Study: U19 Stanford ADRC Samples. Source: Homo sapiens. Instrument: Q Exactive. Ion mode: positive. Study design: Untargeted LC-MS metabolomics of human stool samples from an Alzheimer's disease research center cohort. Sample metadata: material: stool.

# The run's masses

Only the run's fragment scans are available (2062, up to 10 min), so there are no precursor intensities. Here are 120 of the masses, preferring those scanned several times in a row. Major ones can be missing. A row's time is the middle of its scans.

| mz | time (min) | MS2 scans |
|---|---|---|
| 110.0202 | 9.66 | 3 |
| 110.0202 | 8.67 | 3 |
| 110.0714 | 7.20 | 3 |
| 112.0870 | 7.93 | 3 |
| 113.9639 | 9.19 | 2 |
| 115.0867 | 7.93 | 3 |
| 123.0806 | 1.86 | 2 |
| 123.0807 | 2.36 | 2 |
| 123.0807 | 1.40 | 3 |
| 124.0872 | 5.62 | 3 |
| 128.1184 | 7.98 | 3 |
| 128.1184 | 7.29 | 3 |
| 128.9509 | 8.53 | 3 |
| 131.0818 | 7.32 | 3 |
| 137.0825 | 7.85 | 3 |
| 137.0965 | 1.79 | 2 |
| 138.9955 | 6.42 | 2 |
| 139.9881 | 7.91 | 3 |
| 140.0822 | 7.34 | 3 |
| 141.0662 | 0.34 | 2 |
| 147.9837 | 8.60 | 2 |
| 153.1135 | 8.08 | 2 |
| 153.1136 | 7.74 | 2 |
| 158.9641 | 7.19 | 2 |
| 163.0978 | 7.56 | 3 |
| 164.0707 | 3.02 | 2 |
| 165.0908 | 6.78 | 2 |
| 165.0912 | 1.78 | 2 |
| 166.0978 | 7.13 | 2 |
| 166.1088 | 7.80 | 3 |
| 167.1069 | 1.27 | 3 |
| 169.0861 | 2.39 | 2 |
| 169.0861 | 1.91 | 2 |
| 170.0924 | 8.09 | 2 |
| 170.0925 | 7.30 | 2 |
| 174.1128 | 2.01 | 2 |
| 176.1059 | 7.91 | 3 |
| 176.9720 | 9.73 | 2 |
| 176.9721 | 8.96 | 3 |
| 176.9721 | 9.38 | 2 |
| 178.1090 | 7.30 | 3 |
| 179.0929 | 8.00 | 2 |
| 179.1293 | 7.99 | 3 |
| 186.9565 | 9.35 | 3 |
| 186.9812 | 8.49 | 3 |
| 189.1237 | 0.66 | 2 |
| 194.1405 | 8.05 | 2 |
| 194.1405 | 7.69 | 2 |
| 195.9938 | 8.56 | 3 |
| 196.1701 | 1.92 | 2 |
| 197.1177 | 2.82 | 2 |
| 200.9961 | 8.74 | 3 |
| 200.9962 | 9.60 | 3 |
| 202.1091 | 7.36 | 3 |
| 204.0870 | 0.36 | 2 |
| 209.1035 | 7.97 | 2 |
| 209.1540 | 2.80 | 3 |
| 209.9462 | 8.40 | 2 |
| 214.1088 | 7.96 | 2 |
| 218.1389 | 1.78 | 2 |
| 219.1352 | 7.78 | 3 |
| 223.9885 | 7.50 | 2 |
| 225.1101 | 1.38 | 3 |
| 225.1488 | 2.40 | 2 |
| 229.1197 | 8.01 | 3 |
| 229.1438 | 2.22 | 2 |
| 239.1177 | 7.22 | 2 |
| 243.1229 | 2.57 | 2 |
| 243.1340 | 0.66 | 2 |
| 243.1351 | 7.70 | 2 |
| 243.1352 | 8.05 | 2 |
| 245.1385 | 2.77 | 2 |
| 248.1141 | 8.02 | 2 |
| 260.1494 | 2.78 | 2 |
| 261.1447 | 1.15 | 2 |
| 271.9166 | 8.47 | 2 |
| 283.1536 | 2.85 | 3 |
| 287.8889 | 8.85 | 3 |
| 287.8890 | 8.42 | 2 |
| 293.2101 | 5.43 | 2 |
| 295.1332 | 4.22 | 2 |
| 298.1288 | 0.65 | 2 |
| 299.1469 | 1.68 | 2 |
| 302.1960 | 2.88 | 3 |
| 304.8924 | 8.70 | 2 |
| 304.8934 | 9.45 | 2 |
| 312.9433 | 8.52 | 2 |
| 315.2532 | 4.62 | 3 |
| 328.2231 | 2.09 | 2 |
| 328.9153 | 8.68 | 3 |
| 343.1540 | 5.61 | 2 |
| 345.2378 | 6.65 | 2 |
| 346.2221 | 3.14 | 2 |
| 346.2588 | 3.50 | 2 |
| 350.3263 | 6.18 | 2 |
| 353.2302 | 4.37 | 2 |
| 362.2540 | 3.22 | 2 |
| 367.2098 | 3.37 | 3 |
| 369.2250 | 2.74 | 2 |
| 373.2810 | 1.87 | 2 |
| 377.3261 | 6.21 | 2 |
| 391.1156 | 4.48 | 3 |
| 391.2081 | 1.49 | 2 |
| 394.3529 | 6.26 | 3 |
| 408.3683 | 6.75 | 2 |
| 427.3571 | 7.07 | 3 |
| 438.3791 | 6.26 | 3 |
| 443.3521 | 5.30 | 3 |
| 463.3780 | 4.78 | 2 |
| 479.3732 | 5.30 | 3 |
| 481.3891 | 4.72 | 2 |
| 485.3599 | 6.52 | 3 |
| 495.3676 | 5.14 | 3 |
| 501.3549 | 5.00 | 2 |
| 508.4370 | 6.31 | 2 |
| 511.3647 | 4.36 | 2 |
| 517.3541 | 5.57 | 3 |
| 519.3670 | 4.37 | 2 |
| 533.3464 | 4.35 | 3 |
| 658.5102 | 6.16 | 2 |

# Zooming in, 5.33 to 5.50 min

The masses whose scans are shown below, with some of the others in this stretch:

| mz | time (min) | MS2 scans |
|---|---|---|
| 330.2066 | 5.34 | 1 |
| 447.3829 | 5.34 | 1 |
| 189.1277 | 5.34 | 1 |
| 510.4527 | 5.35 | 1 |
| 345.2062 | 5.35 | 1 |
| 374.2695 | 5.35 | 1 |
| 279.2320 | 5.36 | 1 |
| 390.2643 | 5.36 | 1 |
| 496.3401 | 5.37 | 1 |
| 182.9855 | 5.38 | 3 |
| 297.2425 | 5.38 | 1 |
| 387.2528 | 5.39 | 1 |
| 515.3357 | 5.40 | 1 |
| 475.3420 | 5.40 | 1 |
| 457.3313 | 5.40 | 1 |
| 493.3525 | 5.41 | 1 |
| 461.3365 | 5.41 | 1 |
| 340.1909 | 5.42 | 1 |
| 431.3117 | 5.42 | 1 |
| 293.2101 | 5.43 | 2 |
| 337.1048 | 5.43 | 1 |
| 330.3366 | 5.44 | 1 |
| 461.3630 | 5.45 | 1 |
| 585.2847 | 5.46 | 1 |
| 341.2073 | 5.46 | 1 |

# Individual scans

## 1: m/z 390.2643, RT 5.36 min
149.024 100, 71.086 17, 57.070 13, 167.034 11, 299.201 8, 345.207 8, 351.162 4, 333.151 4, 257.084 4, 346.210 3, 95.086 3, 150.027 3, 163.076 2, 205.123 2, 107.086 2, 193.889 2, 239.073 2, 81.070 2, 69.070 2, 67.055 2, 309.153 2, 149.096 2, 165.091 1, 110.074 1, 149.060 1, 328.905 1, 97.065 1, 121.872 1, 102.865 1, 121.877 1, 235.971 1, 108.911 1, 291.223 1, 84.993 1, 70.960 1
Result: Tentative composition C23H36NO4+. Estimated probability 0.84.
Fragment ions:
  m/z 57.070 C4H9+
  m/z 71.086 C5H11+
  m/z 149.024 C8H5O3+
  m/z 167.034 C8H7O4+
  m/z 299.201 C20H27O2+ (C3H9NO2 lost)
  m/z 345.207 C21H29O4+ (C2H7N lost)

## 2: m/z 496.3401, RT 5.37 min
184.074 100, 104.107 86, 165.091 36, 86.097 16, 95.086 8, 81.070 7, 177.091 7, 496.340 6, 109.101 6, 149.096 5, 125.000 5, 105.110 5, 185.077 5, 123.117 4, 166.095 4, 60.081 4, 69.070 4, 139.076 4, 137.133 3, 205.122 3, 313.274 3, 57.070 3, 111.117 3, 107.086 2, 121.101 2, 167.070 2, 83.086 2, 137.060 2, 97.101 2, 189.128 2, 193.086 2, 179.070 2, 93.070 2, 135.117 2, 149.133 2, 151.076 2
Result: Fragments are those of a lysophosphatidylcholine. Mass fits LPC 16:0, C24H50NO7P, as [M+H]+. Branching and the place of the chain on the backbone are not determined.
Fragment ions:
  m/z 81.070 C6H9+
  m/z 86.097 C5H12N+
  m/z 95.086 C7H11+
  m/z 104.107 C5H14NO+
  m/z 109.101 C8H13+
  m/z 123.117 C9H15+
  m/z 125.000 C2H6O4P+
  m/z 149.096 C10H13O+
  m/z 165.091 C10H13O2+
  m/z 177.091 C11H13O2+
  m/z 184.074 C5H15NO4P+
  m/z 496.340 precursor

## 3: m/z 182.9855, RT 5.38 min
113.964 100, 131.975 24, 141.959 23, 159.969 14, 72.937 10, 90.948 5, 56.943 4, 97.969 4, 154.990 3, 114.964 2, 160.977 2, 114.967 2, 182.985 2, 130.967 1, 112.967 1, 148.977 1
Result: Likely inorganic or metal-containing ion. Estimated probability 0.80.

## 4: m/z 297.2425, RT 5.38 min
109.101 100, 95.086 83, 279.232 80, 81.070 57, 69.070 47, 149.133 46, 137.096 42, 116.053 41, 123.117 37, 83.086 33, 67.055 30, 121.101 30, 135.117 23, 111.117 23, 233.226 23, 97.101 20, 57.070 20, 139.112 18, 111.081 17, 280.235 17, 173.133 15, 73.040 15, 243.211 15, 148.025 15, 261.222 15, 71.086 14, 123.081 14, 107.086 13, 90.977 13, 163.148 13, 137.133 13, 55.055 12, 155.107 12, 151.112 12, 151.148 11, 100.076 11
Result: The ion is C18H33O3+. A better scan would help confirm this. Estimated probability 0.98.
Fragment ions:
  m/z 55.055 C4H7+
  m/z 57.070 C4H9+
  m/z 67.055 C5H7+
  m/z 69.070 C5H9+
  m/z 71.086 C5H11+
  m/z 81.070 C6H9+
  m/z 83.086 C6H11+
  m/z 95.086 C7H11+
  m/z 97.101 C7H13+
  m/z 107.086 C8H11+
  m/z 109.101 C8H13+
  m/z 111.081 C7H11O+
  m/z 111.117 C8H15+
  m/z 121.101 C9H13+
  m/z 123.081 C8H11O+
  m/z 123.117 C9H15+
  m/z 135.117 C10H15+
  m/z 137.096 C9H13O+
  m/z 137.133 C10H17+
  m/z 139.112 C9H15O+
  m/z 149.133 C11H17+
  m/z 151.112 C10H15O+
  m/z 151.148 C11H19+
  m/z 155.107 C9H15O2+
  m/z 163.148 C12H19+
  m/z 233.226 C17H29+ (CH2O2 + H2O lost)
  m/z 243.211 C18H27+ (3 H2O lost)
  m/z 261.222 C18H29O+ (2 H2O lost)
  m/z 279.232 C18H31O2+ (H2O lost)

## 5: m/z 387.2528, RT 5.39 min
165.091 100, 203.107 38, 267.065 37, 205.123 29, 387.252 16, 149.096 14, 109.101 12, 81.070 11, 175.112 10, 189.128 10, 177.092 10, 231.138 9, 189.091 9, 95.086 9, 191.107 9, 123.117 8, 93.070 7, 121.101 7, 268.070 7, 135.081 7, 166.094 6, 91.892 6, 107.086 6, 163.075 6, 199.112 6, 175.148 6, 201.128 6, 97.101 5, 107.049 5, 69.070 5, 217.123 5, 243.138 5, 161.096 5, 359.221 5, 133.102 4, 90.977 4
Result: Ion C24H35O4+, likely [M+H]+ of C24H34O4; structure open. Estimated probability 0.90. Likely class: Prenol lipids.
Candidates for C24H34O4 [M+H]+, with the chance of each:
  9'-Carboxy-alpha-tocotrienol, CC(=CCCC1(C)CCc2c(C)c(O)c(C)c(C)c2O1)CCC=C(C)C(=O)O 0.49
  CC(=CCCC1(C)CCc2cc(O)cc(C)c2O1)CCC=C(C)CCC(=O)O 0.07
  not listed 0.44
Fragment ions:
  m/z 69.070 C5H9+
  m/z 81.070 C6H9+
  m/z 93.070 C7H9+
  m/z 95.086 C7H11+
  m/z 97.101 C7H13+
  m/z 107.049 C7H7O+
  m/z 107.086 C8H11+
  m/z 109.101 C8H13+
  m/z 121.101 C9H13+
  m/z 123.117 C9H15+
  m/z 133.102 C10H13+
  m/z 135.081 C9H11O+
  m/z 149.096 C10H13O+
  m/z 161.096 C11H13O+
  m/z 163.075 C10H11O2+
  m/z 165.091 C10H13O2+
  m/z 175.112 C12H15O+
  m/z 175.148 C13H19+
  m/z 177.092 C11H13O2+
  m/z 189.091 C12H13O2+
  m/z 189.128 C13H17O+
  m/z 191.107 C12H15O2+
  m/z 199.112 C14H15O+
  m/z 201.128 C14H17O+
  m/z 203.107 C13H15O2+
  m/z 205.123 C13H17O2+
  m/z 217.123 C14H17O2+
  m/z 231.138 C15H19O2+
  m/z 243.138 C16H19O2+
  m/z 359.221 C22H31O4+ (C2H4 lost)
  m/z 387.252 precursor

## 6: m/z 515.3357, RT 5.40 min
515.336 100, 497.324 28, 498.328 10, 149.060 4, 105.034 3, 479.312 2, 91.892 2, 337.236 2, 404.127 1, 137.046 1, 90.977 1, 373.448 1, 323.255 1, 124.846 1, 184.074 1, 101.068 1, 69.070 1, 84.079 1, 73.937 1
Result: Ion C29H48NaO6+, likely [M+Na]+ of C29H48O6; structure open. Estimated probability 0.94.
Fragment ions:
  m/z 105.034 C7H5O+
  m/z 149.060 C9H9O2+
  m/z 323.255 C18H36NaO3+
  m/z 337.236 C18H34NaO4+
  m/z 497.324 C29H46NaO5+ (H2O lost)
  m/z 515.336 precursor

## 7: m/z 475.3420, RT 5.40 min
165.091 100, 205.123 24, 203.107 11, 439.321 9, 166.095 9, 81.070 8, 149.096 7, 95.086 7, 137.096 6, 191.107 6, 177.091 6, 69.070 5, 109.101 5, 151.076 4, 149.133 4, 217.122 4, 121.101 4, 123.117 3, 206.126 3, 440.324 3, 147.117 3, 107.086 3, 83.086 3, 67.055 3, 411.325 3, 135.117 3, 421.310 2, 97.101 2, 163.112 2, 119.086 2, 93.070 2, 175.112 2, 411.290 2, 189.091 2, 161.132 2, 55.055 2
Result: The ion is C29H47O5+. Estimated probability 0.99. Likely class: Prenol lipids.
Fragment ions:
  m/z 69.070 C5H9+
  m/z 81.070 C6H9+
  m/z 95.086 C7H11+
  m/z 109.101 C8H13+
  m/z 137.096 C9H13O+
  m/z 149.096 C10H13O+
  m/z 149.133 C11H17+
  m/z 151.076 C9H11O2+
  m/z 165.091 C10H13O2+
  m/z 177.091 C11H13O2+
  m/z 191.107 C12H15O2+
  m/z 203.107 C13H15O2+
  m/z 205.123 C13H17O2+
  m/z 217.122 C14H17O2+
  m/z 439.321 C29H43O3+ (2 H2O lost)

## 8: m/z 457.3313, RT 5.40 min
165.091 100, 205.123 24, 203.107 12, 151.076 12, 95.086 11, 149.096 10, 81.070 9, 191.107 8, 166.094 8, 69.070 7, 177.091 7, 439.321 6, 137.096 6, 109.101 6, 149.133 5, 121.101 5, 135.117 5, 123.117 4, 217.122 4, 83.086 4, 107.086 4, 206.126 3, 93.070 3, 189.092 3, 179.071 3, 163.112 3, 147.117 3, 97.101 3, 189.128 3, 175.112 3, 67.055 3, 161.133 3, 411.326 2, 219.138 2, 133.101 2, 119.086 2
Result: The ion is C29H45O4+. Estimated probability 1.00.
Fragment ions:
  m/z 69.070 C5H9+
  m/z 81.070 C6H9+
  m/z 95.086 C7H11+
  m/z 109.101 C8H13+
  m/z 121.101 C9H13+
  m/z 123.117 C9H15+
  m/z 135.117 C10H15+
  m/z 137.096 C9H13O+
  m/z 149.096 C10H13O+
  m/z 149.133 C11H17+
  m/z 151.076 C9H11O2+
  m/z 165.091 C10H13O2+
  m/z 177.091 C11H13O2+
  m/z 191.107 C12H15O2+
  m/z 203.107 C13H15O2+
  m/z 205.123 C13H17O2+
  m/z 217.122 C14H17O2+
  m/z 439.321 C29H43O3+ (H2O lost)

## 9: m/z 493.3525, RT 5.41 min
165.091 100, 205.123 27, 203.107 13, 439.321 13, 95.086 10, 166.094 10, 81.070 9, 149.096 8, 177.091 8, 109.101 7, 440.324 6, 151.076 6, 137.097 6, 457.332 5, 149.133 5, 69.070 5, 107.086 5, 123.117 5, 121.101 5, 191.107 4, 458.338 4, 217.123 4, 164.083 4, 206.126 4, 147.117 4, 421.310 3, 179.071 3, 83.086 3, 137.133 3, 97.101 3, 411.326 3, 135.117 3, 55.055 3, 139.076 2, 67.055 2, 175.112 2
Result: Comes out with scan 6, and together they fit one molecule, C29H48O6, as [M+Na]+ there and [M+H]+ here. That would make the ion C29H49O6+.
Fragment ions:
  m/z 69.070 C5H9+
  m/z 81.070 C6H9+
  m/z 95.086 C7H11+
  m/z 107.086 C8H11+
  m/z 109.101 C8H13+
  m/z 121.101 C9H13+
  m/z 123.117 C9H15+
  m/z 137.097 C9H13O+
  m/z 149.096 C10H13O+
  m/z 149.133 C11H17+
  m/z 151.076 C9H11O2+
  m/z 165.091 C10H13O2+
  m/z 177.091 C11H13O2+
  m/z 191.107 C12H15O2+
  m/z 203.107 C13H15O2+
  m/z 205.123 C13H17O2+
  m/z 217.123 C14H17O2+
  m/z 439.321 C29H43O3+ (3 H2O lost)
  m/z 457.332 C29H45O4+ (2 H2O lost)

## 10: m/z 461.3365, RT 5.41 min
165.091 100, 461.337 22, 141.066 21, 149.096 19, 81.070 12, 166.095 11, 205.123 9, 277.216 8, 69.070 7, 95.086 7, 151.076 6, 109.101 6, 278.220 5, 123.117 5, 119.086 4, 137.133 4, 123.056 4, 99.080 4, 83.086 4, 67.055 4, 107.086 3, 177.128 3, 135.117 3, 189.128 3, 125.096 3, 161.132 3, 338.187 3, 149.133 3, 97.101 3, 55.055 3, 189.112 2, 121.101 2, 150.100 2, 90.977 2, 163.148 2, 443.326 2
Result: Tentative formulas, best first: C27H45N2O4+, score 0.80. The first would be C27H44N2O4 as [M+H]+. Under C27H45N2O4+: assigned product ions: 277.216 C18H29O2+, 205.123 C13H17O2+, 165.091 C10H13O2+, 151.076 C9H11O2+, 149.096 C10H13O+, 141.066 C6H9N2O2+, 137.133 C10H17+, 123.117 C9H15+, 123.056 C6H7N2O+, 119.086 C9H11+, 109.101 C8H13+, 99.080 C6H11O+, 95.086 C7H11+, 81.070 C6H9+, 69.070 C5H9+. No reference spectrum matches.

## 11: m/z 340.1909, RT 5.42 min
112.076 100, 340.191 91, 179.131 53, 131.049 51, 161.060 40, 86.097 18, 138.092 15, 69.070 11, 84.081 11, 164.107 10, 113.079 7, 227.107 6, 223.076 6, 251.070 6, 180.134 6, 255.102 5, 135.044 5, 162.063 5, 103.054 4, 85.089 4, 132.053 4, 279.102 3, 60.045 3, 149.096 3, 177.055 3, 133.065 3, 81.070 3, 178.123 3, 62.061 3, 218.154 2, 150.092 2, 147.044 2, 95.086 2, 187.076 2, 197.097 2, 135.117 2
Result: The ion is C21H26NO3+. Estimated probability 0.99. Likely class: Benzodioxoles.
Fragment ions:
  m/z 69.070 C5H9+
  m/z 84.081 C5H10N+
  m/z 86.097 C5H12N+
  m/z 103.054 C8H7+
  m/z 112.076 C6H10NO+
  m/z 131.049 C9H7O+
  m/z 135.044 C8H7O2+
  m/z 138.092 C8H12NO+
  m/z 161.060 C10H9O2+
  m/z 164.107 C10H14NO+
  m/z 179.131 C11H17NO+•
  m/z 223.076 C15H11O2+
  m/z 227.107 C15H15O2+
  m/z 255.102 C16H15O3+ (C5H11N lost)
  m/z 340.191 precursor

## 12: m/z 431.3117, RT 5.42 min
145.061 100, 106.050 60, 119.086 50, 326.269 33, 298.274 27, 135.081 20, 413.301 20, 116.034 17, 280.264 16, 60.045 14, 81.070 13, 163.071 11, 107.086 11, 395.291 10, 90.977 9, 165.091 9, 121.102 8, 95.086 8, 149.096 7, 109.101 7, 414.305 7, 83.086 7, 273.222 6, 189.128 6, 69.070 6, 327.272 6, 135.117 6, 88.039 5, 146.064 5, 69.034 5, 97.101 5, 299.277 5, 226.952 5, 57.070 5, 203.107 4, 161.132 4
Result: Ion C22H43N2O6+, likely [M+H]+ of C22H42N2O6; structure open. Estimated probability 0.95. Likely class: Carboxylic acids and derivatives.
Fragment ions:
  m/z 57.070 C4H9+
  m/z 60.045 C2H6NO+
  m/z 69.034 C4H5O+
  m/z 69.070 C5H9+
  m/z 81.070 C6H9+
  m/z 83.086 C6H11+
  m/z 88.039 C3H6NO2+
  m/z 95.086 C7H11+
  m/z 97.101 C7H13+
  m/z 106.050 C3H8NO3+
  m/z 107.086 C8H11+
  m/z 109.101 C8H13+
  m/z 116.034 C4H6NO3+
  m/z 119.086 C9H11+
  m/z 121.102 C9H13+
  m/z 135.081 C9H11O+
  m/z 135.117 C10H15+
  m/z 145.061 C5H9N2O3+
  m/z 149.096 C10H13O+
  m/z 161.132 C12H17+
  m/z 163.071 C5H11N2O4+
  m/z 165.091 C10H13O2+
  m/z 189.128 C13H17O+
  m/z 203.107 C13H15O2+
  m/z 273.222 C19H29O+
  m/z 280.264 C18H34NO+
  m/z 298.274 C18H36NO2+
  m/z 326.269 C19H36NO3+
  m/z 395.291 C22H39N2O4+ (2 H2O lost)
  m/z 413.301 C22H41N2O5+ (H2O lost)

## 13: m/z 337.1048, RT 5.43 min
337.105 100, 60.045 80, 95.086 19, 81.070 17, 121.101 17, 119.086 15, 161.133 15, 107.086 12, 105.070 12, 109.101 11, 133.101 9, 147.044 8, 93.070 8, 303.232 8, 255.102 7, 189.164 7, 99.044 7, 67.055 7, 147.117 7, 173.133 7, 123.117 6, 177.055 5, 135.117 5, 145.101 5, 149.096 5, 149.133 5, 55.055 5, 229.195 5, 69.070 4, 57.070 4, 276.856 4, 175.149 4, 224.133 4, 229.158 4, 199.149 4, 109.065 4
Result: Tentative composition C18H18NaO5+. Estimated probability 0.68.
Fragment ions:
  m/z 55.055 C4H7+
  m/z 57.070 C4H9+
  m/z 67.055 C5H7+
  m/z 69.070 C5H9+
  m/z 81.070 C6H9+
  m/z 93.070 C7H9+
  m/z 95.086 C7H11+
  m/z 99.044 C5H7O2+
  m/z 105.070 C8H9+
  m/z 107.086 C8H11+
  m/z 109.065 C7H9O+
  m/z 109.101 C8H13+
  m/z 119.086 C9H11+
  m/z 121.101 C9H13+
  m/z 133.101 C10H13+
  m/z 135.117 C10H15+
  m/z 145.101 C11H13+
  m/z 147.044 C9H7O2+
  m/z 147.117 C11H15+
  m/z 149.096 C10H13O+
  m/z 177.055 C10H9O3+
  m/z 255.102 C16H15O3+ (C2H3NaO2 lost)
  m/z 337.105 precursor

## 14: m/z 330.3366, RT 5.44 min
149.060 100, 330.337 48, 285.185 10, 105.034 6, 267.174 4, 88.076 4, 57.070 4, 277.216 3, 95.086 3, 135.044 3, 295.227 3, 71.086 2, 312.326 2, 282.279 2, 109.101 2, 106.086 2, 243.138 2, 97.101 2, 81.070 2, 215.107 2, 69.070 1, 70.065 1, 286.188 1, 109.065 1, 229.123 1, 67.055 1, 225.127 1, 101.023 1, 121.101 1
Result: Ion C20H44NO2+, likely [M+NH4]+ of C20H40O2; structure open.

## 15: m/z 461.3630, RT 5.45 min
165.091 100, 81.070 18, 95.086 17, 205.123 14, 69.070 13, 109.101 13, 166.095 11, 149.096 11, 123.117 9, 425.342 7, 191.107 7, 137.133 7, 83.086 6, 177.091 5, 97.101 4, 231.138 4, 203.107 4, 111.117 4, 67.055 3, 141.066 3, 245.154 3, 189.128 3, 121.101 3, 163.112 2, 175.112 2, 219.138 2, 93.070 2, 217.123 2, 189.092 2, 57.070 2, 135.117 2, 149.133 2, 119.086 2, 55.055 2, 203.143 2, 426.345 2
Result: The ion is C29H49O4+. Estimated probability 1.00. Likely class: Prenol lipids.
Fragment ions:
  m/z 69.070 C5H9+
  m/z 81.070 C6H9+
  m/z 83.086 C6H11+
  m/z 95.086 C7H11+
  m/z 97.101 C7H13+
  m/z 109.101 C8H13+
  m/z 123.117 C9H15+
  m/z 137.133 C10H17+
  m/z 149.096 C10H13O+
  m/z 165.091 C10H13O2+
  m/z 177.091 C11H13O2+
  m/z 191.107 C12H15O2+
  m/z 203.107 C13H15O2+
  m/z 205.123 C13H17O2+
  m/z 231.138 C15H19O2+
  m/z 425.342 C29H45O2+ (2 H2O lost)

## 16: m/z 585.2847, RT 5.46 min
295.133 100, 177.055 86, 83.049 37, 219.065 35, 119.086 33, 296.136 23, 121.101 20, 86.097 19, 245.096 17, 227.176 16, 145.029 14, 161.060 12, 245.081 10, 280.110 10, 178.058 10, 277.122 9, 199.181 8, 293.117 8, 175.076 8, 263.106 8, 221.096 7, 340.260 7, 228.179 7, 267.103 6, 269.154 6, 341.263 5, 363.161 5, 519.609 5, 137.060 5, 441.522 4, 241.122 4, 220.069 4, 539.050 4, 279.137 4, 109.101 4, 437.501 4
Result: Low-mass fragments fit 121.101 C9H13+, 119.086 C9H11+, 86.097 C5H12N+, 83.049 C5H7O+. Formula: undetermined. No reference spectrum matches.

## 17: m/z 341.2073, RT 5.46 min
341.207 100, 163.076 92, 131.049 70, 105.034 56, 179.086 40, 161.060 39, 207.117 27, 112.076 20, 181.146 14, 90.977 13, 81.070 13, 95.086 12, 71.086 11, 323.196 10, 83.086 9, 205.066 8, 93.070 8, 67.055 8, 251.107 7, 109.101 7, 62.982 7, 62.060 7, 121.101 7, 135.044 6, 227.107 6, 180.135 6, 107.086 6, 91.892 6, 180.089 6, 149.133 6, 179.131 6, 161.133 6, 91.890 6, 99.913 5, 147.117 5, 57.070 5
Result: Tentative composition C17H29N2O5+. This spectrum alone may not be enough to confirm it. Estimated probability 0.60.
Fragment ions:
  m/z 57.070 C4H9+
  m/z 62.060 C2H8NO+
  m/z 67.055 C5H7+
  m/z 71.086 C5H11+
  m/z 81.070 C6H9+
  m/z 83.086 C6H11+
  m/z 93.070 C7H9+
  m/z 95.086 C7H11+
  m/z 105.034 C7H5O+
  m/z 107.086 C8H11+
  m/z 109.101 C8H13+
  m/z 112.076 C6H10NO+
  m/z 121.101 C9H13+
  m/z 131.049 C9H7O+
  m/z 135.044 C8H7O2+
  m/z 147.117 C11H15+
  m/z 149.133 C11H17+
  m/z 161.060 C10H9O2+
  m/z 161.133 C12H17+
  m/z 163.076 C10H11O2+
  m/z 179.086 C14H11+
  m/z 207.117 C16H15+
  m/z 227.107 C15H15O2+
  m/z 323.196 C17H27N2O4+ (H2O lost)
  m/z 341.207 precursor

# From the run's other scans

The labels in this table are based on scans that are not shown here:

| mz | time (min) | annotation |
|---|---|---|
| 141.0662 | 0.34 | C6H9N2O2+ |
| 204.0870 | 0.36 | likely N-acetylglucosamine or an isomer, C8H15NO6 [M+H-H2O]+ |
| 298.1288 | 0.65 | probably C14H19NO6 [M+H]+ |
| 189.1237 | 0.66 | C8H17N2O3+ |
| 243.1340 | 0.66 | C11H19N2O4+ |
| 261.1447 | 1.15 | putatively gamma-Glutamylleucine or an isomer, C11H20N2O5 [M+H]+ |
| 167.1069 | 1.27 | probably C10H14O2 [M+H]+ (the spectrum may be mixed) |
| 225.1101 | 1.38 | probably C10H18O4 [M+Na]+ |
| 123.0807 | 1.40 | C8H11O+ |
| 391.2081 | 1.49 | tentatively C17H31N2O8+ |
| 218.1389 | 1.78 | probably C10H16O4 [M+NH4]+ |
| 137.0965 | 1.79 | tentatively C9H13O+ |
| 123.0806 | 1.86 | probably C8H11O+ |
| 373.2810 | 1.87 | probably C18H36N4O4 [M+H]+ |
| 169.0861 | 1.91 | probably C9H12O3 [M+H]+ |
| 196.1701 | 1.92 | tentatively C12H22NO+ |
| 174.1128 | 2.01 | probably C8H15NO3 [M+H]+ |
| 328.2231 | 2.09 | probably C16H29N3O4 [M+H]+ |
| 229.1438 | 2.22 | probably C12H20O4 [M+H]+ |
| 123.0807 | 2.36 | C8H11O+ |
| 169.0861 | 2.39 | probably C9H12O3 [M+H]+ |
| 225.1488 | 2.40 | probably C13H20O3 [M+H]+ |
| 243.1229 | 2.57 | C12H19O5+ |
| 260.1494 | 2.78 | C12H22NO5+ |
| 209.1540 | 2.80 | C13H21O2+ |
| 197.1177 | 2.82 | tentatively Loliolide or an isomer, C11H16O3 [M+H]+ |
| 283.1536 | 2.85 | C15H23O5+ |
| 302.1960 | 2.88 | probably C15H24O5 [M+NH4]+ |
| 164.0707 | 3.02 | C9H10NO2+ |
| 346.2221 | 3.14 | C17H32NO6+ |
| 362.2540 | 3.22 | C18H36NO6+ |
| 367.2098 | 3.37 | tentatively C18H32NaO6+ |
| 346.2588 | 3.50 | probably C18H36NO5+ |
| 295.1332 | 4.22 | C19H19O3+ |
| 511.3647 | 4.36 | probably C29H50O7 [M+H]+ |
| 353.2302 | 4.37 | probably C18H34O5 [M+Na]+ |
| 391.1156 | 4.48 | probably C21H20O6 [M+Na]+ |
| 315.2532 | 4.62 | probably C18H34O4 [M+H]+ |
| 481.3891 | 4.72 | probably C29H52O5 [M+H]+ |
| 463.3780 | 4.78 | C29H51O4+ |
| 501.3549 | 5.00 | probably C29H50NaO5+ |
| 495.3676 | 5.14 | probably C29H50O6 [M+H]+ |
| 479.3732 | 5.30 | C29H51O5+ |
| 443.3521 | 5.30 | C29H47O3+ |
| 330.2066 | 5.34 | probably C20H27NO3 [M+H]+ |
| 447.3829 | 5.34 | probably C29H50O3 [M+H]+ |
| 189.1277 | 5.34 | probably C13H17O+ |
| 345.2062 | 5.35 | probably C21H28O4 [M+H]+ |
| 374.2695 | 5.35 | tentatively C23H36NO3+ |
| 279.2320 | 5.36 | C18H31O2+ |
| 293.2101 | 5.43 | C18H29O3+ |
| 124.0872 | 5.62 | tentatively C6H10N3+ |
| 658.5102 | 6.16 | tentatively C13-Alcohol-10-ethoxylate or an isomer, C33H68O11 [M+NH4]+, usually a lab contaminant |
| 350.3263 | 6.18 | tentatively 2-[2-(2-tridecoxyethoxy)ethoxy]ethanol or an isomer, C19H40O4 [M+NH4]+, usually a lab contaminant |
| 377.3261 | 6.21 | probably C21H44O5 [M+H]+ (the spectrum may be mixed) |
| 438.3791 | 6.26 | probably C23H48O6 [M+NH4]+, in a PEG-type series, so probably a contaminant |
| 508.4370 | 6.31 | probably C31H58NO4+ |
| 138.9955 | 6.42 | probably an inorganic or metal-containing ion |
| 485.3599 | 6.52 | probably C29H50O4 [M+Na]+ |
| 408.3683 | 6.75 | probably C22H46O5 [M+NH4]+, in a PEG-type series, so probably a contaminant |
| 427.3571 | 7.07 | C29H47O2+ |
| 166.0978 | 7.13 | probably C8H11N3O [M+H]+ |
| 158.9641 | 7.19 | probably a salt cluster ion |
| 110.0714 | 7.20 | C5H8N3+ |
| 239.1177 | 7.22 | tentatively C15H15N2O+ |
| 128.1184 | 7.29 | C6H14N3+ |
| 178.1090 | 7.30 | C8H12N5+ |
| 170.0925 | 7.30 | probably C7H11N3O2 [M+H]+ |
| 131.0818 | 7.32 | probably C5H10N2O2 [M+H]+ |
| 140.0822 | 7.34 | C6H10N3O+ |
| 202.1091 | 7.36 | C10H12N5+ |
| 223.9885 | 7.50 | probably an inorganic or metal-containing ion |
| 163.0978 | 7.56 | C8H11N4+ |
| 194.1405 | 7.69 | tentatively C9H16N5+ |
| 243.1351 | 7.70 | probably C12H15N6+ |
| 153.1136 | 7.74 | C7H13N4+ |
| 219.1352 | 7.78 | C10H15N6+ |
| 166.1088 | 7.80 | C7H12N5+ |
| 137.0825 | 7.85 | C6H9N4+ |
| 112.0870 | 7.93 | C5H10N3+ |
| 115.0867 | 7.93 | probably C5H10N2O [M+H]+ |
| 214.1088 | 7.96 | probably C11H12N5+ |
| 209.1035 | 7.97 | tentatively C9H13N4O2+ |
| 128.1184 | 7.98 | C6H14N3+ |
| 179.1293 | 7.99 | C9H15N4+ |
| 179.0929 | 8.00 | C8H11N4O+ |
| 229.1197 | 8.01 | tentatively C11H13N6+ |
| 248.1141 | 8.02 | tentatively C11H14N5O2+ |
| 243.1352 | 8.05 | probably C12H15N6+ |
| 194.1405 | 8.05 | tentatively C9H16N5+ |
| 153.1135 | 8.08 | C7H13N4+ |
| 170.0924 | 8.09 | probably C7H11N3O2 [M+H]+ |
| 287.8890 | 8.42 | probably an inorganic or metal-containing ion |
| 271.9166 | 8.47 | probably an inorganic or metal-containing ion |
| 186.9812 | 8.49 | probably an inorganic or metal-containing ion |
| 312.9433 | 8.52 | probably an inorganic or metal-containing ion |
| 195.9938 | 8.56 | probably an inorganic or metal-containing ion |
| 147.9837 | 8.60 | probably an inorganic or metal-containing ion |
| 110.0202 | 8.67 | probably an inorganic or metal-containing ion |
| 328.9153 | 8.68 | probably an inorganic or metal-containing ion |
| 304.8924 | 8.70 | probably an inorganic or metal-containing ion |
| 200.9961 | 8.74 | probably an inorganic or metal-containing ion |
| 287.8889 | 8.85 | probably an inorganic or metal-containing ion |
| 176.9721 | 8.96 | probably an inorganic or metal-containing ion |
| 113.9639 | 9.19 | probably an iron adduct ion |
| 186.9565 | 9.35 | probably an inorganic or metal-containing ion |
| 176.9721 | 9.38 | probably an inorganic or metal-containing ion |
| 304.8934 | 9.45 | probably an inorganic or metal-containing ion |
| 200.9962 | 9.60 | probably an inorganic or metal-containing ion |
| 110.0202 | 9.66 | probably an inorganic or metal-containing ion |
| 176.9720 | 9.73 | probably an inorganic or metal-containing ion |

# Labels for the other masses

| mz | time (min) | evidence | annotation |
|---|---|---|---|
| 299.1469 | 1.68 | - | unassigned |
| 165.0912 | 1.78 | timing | probably [M+H-2H2O]+ of the molecule that gives 218.1389 (C10H16O4) |
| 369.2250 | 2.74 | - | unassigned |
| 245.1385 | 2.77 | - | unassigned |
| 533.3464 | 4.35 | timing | probably [M+Na]+ of the molecule that gives 511.3647 (C29H50O7) |
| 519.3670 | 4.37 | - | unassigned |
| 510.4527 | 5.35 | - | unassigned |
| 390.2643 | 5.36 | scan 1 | tentatively C23H36NO4+ |
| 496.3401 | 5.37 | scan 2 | LPC 16:0, C24H50NO7P [M+H]+ |
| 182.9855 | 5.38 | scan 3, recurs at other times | probably an inorganic or metal-containing ion (perhaps background, or a peak's tail) |
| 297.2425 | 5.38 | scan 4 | probably C18H33O3+ |
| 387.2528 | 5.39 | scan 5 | probably C24H34O4 [M+H]+ |
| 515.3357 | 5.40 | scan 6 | probably C29H48O6 [M+Na]+ |
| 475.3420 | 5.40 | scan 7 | C29H47O5+ |
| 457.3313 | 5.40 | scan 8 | C29H45O4+ |
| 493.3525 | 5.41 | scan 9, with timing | probably [M+H]+ of the molecule that gives 515.3357 (C29H48O6) |
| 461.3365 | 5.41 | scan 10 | unassigned |
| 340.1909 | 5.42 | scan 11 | C21H26NO3+ |
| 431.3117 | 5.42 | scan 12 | probably C22H42N2O6 [M+H]+ |
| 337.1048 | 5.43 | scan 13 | tentatively C18H18NaO5+ |
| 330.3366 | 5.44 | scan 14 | probably C20H40O2 [M+NH4]+ |
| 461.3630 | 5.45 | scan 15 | C29H49O4+ |
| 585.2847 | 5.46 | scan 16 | unassigned |
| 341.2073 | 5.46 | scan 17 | tentatively C17H29N2O5+ |
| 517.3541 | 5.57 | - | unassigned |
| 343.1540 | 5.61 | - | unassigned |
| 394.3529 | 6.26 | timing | probably [M+NH4]+ of the molecule that gives 377.3261 (C21H44O5) |
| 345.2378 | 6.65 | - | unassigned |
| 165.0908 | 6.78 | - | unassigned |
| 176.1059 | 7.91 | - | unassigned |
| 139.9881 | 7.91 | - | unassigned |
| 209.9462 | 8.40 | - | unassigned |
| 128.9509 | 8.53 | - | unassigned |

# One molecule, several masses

- At 1.78 min, 2 masses probably come from one molecule, C10H16O4: 218.1389 [M+NH4]+ and 165.0912 [M+H-2H2O]+.
- At 4.36 min, 2 masses probably come from one molecule, C29H50O7: 511.3647 [M+H]+ and 533.3464 [M+Na]+.
- At 5.40 min, 2 masses probably come from one molecule, C29H48O6: 515.3357 [M+Na]+ and 493.3525 [M+H]+.
- At 6.21 min, 2 masses probably come from one molecule, C21H44O5: 377.3261 [M+H]+ and 394.3529 [M+NH4]+.